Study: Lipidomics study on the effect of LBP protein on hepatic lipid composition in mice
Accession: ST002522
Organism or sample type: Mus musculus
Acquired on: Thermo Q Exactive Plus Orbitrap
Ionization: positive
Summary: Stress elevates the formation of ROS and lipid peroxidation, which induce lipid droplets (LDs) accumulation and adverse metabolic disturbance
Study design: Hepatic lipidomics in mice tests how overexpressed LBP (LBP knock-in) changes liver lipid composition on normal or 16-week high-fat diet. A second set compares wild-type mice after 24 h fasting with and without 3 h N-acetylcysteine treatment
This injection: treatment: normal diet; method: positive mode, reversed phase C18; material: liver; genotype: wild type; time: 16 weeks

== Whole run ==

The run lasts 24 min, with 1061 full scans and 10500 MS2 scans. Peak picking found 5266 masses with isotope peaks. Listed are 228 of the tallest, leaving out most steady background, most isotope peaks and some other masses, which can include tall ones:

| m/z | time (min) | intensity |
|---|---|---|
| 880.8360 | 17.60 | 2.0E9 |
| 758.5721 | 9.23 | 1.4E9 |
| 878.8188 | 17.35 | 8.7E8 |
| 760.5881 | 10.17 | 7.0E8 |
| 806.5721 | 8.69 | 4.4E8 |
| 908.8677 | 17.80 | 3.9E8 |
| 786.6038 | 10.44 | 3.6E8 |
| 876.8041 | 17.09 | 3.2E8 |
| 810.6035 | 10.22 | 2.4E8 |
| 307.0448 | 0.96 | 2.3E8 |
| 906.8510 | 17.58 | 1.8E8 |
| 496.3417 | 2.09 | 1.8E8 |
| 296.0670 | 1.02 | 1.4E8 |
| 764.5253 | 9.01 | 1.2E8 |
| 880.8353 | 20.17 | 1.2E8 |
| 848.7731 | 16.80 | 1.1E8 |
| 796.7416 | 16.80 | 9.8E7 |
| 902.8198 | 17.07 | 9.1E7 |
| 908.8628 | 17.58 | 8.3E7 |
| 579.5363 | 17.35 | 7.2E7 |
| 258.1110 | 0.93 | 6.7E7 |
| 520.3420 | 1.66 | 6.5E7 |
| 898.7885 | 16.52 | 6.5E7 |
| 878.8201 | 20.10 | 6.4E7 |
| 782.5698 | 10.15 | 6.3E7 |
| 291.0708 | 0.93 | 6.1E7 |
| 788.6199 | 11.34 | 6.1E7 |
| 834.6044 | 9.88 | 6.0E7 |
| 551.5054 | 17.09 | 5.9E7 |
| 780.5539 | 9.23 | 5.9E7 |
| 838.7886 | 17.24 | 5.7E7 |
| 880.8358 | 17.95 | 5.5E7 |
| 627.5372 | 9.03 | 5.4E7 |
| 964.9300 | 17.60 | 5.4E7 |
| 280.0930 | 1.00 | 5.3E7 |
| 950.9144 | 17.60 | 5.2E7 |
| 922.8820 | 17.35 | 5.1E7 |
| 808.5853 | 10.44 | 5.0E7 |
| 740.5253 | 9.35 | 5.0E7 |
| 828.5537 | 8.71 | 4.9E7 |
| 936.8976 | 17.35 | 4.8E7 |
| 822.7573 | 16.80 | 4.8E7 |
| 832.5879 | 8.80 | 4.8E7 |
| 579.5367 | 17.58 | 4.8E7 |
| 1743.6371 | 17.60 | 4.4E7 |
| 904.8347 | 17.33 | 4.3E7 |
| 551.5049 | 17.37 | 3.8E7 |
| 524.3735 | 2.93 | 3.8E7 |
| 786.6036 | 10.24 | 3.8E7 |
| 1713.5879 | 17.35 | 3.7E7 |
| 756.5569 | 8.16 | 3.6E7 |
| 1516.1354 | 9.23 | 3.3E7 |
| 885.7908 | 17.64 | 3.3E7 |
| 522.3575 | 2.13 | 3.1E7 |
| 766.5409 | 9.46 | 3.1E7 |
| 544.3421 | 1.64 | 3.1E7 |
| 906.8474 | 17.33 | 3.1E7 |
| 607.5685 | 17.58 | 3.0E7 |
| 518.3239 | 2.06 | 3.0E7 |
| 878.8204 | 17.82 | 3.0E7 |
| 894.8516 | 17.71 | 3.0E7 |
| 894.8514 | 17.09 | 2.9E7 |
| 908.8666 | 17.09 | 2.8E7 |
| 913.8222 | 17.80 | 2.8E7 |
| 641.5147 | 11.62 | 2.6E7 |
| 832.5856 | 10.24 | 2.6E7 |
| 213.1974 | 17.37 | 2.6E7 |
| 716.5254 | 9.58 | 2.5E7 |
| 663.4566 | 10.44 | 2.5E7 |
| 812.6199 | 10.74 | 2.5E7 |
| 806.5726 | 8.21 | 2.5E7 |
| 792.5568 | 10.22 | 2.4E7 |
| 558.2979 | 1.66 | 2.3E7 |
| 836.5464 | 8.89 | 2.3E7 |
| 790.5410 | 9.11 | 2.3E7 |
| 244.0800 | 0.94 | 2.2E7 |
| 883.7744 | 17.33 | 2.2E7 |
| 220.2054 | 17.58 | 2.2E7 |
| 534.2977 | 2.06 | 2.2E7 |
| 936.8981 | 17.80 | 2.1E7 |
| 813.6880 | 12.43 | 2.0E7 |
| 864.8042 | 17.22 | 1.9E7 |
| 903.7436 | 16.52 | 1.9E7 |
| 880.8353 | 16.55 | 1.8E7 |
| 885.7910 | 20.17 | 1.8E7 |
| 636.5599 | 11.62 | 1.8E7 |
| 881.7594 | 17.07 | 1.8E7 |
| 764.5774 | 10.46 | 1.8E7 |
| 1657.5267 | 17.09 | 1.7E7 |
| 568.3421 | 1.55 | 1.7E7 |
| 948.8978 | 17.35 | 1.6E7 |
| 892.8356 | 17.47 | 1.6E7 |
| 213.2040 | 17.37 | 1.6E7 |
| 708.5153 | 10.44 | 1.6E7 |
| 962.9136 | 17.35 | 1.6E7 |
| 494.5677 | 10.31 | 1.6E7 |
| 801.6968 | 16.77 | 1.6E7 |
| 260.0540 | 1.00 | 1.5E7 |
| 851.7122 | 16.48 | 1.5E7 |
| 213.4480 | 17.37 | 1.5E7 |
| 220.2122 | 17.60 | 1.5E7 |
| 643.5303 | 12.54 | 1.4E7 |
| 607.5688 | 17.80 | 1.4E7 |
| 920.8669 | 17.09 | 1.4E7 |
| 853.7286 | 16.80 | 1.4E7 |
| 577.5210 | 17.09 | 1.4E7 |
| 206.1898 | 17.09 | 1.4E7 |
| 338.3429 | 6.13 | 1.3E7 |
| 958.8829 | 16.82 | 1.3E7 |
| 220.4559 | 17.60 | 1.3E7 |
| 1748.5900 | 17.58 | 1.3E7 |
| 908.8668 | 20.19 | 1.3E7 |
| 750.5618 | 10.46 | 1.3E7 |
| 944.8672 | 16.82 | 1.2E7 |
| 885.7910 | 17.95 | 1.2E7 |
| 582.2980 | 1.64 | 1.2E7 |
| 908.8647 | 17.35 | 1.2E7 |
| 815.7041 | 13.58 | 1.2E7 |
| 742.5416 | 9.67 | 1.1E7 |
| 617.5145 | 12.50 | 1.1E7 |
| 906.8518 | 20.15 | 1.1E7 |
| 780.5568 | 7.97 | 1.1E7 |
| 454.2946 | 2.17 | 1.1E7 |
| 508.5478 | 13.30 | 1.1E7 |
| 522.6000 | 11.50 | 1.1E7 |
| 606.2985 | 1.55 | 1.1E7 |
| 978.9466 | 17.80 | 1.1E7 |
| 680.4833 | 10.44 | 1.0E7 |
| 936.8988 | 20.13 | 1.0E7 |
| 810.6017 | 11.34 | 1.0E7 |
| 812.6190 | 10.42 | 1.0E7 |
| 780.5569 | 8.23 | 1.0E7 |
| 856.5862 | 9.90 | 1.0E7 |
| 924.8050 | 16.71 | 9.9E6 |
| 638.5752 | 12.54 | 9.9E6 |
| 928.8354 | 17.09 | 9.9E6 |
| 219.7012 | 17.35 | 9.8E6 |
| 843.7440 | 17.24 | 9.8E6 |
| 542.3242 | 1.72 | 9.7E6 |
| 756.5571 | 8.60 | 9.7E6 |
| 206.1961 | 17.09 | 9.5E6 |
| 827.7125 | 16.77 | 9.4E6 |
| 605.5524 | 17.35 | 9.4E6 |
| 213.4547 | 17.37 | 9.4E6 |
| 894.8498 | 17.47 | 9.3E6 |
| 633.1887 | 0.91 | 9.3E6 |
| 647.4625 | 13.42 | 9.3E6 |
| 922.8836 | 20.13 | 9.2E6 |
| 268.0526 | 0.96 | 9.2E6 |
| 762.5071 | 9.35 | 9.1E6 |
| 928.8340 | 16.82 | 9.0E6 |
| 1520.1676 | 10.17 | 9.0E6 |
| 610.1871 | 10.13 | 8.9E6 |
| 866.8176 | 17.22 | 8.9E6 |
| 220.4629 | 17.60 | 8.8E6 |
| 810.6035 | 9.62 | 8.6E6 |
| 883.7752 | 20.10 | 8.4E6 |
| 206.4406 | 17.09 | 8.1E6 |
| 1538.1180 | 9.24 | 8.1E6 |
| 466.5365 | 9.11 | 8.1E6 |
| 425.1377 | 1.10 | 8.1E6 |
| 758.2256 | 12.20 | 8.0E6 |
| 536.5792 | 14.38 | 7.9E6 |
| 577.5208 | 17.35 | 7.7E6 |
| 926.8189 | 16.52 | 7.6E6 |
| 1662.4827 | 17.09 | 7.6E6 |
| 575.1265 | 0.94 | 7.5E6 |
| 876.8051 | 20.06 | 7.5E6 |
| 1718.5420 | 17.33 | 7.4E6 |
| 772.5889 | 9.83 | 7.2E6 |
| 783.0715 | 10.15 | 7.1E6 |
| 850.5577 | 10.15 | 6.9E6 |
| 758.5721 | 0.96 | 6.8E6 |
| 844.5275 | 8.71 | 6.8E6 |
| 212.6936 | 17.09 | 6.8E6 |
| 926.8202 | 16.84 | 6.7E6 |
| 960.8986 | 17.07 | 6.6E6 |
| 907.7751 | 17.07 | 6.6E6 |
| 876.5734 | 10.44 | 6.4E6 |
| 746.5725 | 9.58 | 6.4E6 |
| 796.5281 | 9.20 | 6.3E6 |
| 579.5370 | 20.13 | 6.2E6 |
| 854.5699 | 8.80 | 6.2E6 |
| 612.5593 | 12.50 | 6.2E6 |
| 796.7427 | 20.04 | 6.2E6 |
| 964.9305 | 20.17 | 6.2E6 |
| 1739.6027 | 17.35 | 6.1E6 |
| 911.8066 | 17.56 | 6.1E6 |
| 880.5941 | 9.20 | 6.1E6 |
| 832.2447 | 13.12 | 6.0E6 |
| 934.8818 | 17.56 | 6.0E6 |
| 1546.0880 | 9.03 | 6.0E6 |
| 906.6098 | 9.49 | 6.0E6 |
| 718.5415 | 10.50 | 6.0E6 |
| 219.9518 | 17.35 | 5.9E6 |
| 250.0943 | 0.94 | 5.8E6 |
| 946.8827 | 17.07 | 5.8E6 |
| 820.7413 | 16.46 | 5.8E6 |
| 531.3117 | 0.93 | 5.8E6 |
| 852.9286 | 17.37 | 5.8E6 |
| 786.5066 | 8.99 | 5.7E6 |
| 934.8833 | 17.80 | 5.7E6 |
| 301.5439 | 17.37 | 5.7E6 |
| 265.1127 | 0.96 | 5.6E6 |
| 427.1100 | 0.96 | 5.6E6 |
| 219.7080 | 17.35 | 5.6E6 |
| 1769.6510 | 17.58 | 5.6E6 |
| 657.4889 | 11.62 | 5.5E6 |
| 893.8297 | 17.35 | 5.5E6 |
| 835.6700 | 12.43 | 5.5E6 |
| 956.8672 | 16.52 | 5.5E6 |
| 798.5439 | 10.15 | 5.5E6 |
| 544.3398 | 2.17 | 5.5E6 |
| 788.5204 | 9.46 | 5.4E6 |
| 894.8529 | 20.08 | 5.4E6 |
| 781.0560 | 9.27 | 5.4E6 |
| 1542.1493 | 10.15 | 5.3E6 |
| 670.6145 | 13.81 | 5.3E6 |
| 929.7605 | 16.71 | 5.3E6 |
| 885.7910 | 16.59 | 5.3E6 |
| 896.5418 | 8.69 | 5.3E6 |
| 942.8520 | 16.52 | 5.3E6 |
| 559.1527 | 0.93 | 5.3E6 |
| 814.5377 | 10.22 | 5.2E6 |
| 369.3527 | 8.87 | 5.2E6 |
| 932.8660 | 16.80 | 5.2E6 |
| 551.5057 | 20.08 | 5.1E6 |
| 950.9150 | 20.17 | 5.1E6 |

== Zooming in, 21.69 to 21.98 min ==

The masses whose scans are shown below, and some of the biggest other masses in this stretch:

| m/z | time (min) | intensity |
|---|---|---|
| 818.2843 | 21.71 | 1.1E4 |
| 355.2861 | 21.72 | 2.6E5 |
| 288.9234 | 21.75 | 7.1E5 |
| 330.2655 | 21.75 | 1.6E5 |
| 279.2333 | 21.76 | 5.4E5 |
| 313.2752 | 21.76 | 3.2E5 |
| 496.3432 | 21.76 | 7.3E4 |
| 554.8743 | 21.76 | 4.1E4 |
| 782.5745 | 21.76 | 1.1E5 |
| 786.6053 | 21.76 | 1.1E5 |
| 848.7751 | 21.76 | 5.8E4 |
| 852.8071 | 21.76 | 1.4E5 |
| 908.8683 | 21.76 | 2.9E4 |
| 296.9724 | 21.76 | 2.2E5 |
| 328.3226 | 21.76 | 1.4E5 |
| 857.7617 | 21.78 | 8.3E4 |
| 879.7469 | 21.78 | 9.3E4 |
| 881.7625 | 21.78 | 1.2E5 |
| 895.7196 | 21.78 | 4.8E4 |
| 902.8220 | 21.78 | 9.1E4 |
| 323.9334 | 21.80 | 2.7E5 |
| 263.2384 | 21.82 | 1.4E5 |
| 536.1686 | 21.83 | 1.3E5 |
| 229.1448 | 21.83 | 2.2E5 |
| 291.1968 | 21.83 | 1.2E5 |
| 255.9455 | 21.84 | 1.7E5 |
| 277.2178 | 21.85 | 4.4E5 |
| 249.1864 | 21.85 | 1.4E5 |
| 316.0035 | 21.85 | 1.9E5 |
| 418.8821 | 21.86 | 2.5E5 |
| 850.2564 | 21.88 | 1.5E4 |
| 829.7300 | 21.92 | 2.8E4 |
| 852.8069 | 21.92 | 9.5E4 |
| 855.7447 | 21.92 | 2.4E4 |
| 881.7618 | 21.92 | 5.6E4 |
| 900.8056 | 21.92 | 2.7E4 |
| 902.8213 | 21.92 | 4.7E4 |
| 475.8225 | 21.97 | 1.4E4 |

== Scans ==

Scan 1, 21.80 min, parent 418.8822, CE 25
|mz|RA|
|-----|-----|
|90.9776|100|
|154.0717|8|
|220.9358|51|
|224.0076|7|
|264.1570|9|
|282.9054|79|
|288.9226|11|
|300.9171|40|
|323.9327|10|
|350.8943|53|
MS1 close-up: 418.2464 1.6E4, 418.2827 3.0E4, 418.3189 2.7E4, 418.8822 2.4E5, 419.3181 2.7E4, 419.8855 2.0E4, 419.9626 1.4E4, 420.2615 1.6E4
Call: Reads as inorganic or metal-containing ion. Estimated probability 0.80.

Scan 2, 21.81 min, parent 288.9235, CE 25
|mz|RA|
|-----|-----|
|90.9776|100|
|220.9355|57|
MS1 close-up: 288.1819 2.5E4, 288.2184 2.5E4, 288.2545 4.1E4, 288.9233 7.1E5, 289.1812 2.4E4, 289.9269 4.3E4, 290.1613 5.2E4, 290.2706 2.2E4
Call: Reads as inorganic or metal-containing ion. Estimated probability 0.65.

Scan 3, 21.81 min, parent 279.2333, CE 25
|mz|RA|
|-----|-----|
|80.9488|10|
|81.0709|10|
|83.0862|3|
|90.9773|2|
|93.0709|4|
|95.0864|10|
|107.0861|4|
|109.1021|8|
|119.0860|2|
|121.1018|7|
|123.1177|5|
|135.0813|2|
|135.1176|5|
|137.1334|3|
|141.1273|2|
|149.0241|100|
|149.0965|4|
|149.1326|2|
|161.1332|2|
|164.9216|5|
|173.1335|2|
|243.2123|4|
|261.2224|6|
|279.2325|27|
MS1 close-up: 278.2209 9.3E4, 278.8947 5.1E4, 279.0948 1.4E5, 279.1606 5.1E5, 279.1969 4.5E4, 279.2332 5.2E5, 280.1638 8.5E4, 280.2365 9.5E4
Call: Composition C18H31O2+; not identified further. Much of the strong signal is not assigned to this ion. The spectrum may be mixed.

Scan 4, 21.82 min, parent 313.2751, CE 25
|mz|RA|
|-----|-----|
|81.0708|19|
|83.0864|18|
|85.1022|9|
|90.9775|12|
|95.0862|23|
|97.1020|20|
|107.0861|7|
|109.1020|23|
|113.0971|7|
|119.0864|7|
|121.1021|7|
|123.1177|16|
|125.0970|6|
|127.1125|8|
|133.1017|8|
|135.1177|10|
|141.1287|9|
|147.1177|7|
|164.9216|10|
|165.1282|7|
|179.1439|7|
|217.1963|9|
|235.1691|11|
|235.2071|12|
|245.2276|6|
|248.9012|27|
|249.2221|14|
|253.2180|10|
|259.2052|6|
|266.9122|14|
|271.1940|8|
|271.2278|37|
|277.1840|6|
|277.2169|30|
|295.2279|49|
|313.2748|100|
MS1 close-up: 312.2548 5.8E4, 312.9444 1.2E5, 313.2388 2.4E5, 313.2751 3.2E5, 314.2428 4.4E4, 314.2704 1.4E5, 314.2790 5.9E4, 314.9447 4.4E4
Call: Composition C19H37O3+; not identified further. Possibly formed in the source. Estimated probability 0.99. The spectrum may be mixed.

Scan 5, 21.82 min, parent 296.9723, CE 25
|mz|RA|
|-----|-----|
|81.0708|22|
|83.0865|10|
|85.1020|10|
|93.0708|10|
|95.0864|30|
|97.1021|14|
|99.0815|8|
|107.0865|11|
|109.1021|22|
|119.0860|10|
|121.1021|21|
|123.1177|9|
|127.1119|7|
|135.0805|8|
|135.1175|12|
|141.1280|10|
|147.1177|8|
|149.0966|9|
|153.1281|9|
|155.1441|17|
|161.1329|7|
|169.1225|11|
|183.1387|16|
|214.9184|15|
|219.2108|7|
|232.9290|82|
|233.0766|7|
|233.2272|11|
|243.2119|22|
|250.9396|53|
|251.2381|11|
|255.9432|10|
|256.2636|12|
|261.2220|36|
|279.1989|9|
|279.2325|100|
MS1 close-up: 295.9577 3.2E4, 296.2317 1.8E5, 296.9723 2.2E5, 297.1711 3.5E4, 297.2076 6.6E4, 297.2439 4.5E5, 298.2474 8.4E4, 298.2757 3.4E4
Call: Fragments with one fitting formula: 95.0864 C7H11+, 93.0708 C7H9+, 85.1020 C6H13+, 83.0865 C6H11+, 81.0708 C6H9+. The spectrum may be mixed.

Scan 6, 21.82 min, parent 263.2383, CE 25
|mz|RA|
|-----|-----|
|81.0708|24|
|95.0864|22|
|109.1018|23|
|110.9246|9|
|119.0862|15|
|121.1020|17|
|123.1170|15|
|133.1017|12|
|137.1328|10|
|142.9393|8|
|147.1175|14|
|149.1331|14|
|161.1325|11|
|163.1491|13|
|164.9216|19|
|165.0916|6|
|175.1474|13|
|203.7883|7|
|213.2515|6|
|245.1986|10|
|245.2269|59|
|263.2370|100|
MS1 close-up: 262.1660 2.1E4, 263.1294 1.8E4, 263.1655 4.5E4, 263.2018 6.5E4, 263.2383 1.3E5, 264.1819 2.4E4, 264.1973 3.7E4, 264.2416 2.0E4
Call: Fragments with one fitting formula: 121.1020 C9H13+, 119.0862 C9H11+, 109.1018 C8H13+, 95.0864 C7H11+, 81.0708 C6H9+. The spectrum may be mixed.

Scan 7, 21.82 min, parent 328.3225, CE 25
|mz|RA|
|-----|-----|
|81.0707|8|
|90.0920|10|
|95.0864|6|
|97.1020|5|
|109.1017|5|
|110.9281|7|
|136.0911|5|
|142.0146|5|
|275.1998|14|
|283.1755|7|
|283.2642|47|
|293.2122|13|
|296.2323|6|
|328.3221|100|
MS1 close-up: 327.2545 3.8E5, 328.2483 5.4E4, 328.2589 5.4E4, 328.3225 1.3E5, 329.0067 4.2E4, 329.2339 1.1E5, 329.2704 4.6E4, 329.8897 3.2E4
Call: Composition C20H42NO2+; not identified further. The spectrum may be mixed.

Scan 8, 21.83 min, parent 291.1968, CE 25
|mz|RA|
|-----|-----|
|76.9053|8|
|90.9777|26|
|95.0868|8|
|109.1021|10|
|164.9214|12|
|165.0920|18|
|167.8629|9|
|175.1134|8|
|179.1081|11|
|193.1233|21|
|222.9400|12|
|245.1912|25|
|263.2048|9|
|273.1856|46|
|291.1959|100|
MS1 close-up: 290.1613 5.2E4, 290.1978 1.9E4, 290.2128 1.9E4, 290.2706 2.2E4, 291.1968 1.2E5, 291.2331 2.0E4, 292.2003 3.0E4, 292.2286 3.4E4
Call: Mass differences fit CH2O2 to 245.1912. Fragments with one fitting formula: 109.1021 C8H13+, 95.0868 C7H11+.

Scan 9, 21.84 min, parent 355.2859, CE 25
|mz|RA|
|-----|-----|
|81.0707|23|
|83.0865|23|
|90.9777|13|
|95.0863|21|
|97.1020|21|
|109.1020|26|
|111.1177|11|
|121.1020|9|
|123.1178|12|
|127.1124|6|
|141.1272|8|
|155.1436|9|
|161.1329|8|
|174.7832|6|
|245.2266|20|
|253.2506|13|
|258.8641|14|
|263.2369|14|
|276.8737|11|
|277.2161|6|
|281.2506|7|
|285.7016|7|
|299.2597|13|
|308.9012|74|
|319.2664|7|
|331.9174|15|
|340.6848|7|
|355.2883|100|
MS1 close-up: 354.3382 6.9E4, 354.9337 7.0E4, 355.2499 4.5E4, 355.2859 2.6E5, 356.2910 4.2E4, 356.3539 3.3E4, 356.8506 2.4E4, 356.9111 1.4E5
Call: Best ion formula, uncertain: C21H39O4+. Possibly formed in the source.

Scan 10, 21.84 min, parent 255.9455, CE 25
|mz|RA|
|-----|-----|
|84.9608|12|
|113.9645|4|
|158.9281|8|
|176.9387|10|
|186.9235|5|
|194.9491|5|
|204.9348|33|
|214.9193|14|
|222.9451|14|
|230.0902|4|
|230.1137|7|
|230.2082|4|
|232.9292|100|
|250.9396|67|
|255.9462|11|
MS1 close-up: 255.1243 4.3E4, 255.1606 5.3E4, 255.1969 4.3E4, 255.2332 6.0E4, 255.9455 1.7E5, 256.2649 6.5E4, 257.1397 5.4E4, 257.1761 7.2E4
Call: Reads as inorganic or metal-containing ion. Estimated probability 0.80.

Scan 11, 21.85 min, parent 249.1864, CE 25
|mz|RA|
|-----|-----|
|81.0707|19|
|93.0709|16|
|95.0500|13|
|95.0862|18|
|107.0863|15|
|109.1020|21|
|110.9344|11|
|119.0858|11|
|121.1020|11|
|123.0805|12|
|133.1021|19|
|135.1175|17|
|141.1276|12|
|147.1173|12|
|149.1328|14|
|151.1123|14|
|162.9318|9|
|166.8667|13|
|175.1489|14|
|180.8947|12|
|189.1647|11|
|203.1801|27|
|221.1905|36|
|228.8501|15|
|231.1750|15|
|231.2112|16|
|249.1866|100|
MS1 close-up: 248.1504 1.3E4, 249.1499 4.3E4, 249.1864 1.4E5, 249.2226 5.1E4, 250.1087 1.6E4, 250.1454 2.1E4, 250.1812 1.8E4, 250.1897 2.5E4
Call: Mass differences fit C2H4O2 to 189.1647. Composition C16H25O2+; not identified further. Estimated probability 1.00.

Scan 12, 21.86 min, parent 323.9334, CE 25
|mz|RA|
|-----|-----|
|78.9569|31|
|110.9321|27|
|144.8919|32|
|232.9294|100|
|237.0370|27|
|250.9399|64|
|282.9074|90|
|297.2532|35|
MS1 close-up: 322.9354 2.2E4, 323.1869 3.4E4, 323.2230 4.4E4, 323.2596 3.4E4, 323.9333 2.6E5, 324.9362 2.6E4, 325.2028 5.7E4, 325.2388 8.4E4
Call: Reads as inorganic or metal-containing ion. Estimated probability 0.80.

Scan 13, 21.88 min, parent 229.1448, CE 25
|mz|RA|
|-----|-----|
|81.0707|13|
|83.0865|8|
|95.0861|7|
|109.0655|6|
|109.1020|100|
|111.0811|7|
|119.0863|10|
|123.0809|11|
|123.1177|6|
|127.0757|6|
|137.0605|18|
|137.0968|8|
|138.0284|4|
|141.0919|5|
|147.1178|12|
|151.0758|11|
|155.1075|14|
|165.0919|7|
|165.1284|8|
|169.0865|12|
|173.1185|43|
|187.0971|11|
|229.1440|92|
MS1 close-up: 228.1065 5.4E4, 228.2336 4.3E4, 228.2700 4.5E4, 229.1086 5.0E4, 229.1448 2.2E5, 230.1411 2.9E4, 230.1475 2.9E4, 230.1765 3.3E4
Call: Best ion formula, uncertain: C12H21O4+. Possibly formed in the source. Estimated probability 0.76.

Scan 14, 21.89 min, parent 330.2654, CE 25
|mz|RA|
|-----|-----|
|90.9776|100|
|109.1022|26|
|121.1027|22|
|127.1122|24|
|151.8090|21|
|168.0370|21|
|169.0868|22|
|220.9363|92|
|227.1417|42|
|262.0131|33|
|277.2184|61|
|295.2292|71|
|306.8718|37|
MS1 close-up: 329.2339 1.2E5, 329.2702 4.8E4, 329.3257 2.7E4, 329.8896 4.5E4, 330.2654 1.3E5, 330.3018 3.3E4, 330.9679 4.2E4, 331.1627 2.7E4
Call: Mass differences fit H2O + NH3 to 295.2292. Composition C18H36NO4+; not identified further. A better scan would help confirm this. Much of the strong signal is not assigned to this ion. The spectrum may be mixed.

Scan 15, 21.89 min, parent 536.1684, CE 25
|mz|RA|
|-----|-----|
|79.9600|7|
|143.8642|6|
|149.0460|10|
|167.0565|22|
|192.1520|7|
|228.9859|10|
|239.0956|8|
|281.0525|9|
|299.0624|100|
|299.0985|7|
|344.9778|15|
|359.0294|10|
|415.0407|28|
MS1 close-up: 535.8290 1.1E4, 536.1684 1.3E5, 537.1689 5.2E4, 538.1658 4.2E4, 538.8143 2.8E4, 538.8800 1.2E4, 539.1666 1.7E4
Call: Reads as siloxane background ion. Estimated probability 0.95.

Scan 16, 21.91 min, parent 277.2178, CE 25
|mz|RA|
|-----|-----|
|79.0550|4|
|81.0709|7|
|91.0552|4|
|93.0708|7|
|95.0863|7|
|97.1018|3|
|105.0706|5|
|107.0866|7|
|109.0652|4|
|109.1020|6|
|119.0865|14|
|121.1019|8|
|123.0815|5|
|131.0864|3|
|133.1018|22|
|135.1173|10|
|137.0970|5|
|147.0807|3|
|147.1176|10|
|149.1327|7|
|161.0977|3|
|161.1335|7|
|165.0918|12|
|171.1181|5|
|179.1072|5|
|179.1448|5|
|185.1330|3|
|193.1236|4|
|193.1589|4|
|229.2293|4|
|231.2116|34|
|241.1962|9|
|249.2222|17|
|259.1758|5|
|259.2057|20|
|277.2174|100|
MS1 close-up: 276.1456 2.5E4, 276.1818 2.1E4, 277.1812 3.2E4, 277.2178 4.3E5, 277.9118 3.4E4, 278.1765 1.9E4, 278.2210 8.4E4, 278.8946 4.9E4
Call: Composition C18H29O2+; not identified further. Estimated probability 1.00.

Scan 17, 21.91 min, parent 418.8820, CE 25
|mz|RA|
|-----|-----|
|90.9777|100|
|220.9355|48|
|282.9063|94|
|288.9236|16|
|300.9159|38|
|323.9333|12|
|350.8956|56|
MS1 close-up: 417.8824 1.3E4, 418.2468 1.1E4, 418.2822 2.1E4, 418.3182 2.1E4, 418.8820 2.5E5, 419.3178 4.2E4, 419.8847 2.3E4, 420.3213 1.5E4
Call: Reads as inorganic or metal-containing ion. Estimated probability 0.80.

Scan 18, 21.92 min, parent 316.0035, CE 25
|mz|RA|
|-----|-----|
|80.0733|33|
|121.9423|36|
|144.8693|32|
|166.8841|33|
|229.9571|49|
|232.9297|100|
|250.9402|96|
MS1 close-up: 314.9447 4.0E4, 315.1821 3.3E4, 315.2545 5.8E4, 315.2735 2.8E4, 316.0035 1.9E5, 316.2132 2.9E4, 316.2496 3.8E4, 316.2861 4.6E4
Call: Reads as inorganic or metal-containing ion. Estimated probability 0.65.

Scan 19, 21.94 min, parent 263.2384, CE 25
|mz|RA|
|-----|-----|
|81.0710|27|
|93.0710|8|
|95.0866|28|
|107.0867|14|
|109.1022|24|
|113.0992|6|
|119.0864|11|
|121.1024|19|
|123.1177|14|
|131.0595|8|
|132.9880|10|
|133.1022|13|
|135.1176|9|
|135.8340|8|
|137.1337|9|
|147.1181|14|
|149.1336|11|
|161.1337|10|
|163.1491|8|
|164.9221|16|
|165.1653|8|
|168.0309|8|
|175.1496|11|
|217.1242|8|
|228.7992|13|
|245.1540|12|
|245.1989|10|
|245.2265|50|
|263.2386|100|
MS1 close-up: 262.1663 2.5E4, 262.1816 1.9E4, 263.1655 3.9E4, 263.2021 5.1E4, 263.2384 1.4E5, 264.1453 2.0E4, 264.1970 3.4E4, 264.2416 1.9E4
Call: Composition C18H31O+; not identified further. Estimated probability 1.00. Likely class: Fatty Acyls.

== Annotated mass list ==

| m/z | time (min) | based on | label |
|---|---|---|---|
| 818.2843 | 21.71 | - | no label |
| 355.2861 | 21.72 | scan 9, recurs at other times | tentatively C21H39O4+ (perhaps background, or a peak's tail) |
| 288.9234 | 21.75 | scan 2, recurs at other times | probably an inorganic or metal-containing ion (perhaps background, or a peak's tail) |
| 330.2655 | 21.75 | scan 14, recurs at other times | probably C18H36NO4+ (the spectrum may be mixed) (perhaps background, or a peak's tail) |
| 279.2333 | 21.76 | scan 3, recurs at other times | probably C18H31O2+ (the spectrum may be mixed) (perhaps background, or a peak's tail) |
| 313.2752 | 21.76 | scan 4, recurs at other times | C19H37O3+ (the spectrum may be mixed) (perhaps background, or a peak's tail) |
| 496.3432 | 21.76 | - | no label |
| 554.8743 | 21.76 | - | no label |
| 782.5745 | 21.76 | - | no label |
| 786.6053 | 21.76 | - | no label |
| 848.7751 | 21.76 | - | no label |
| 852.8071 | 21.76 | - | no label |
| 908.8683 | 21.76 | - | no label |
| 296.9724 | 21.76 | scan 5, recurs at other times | no label (perhaps background, or a peak's tail) |
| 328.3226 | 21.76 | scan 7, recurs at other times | probably C20H42NO2+ (the spectrum may be mixed) (perhaps background, or a peak's tail) |
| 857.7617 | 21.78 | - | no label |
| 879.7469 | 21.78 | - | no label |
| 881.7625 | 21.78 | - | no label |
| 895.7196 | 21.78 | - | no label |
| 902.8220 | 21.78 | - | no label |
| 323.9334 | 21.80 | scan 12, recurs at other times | probably an inorganic or metal-containing ion (perhaps background, or a peak's tail) |
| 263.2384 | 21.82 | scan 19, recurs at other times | C18H31O+ (perhaps background, or a peak's tail) |
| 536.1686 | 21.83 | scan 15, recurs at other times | probably a siloxane background ion (perhaps background, or a peak's tail) |
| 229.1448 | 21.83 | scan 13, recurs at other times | tentatively C12H21O4+ (perhaps background, or a peak's tail) |
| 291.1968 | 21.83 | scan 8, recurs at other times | no label (perhaps background, or a peak's tail) |
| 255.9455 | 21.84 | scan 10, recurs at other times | probably an inorganic or metal-containing ion (perhaps background, or a peak's tail) |
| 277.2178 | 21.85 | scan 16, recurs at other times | C18H29O2+ (perhaps background, or a peak's tail) |
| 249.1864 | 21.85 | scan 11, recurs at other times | C16H25O2+ (perhaps background, or a peak's tail) |
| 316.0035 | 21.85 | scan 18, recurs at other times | probably an inorganic or metal-containing ion (perhaps background, or a peak's tail) |
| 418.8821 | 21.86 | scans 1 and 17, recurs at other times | probably an inorganic or metal-containing ion (perhaps background, or a peak's tail) |
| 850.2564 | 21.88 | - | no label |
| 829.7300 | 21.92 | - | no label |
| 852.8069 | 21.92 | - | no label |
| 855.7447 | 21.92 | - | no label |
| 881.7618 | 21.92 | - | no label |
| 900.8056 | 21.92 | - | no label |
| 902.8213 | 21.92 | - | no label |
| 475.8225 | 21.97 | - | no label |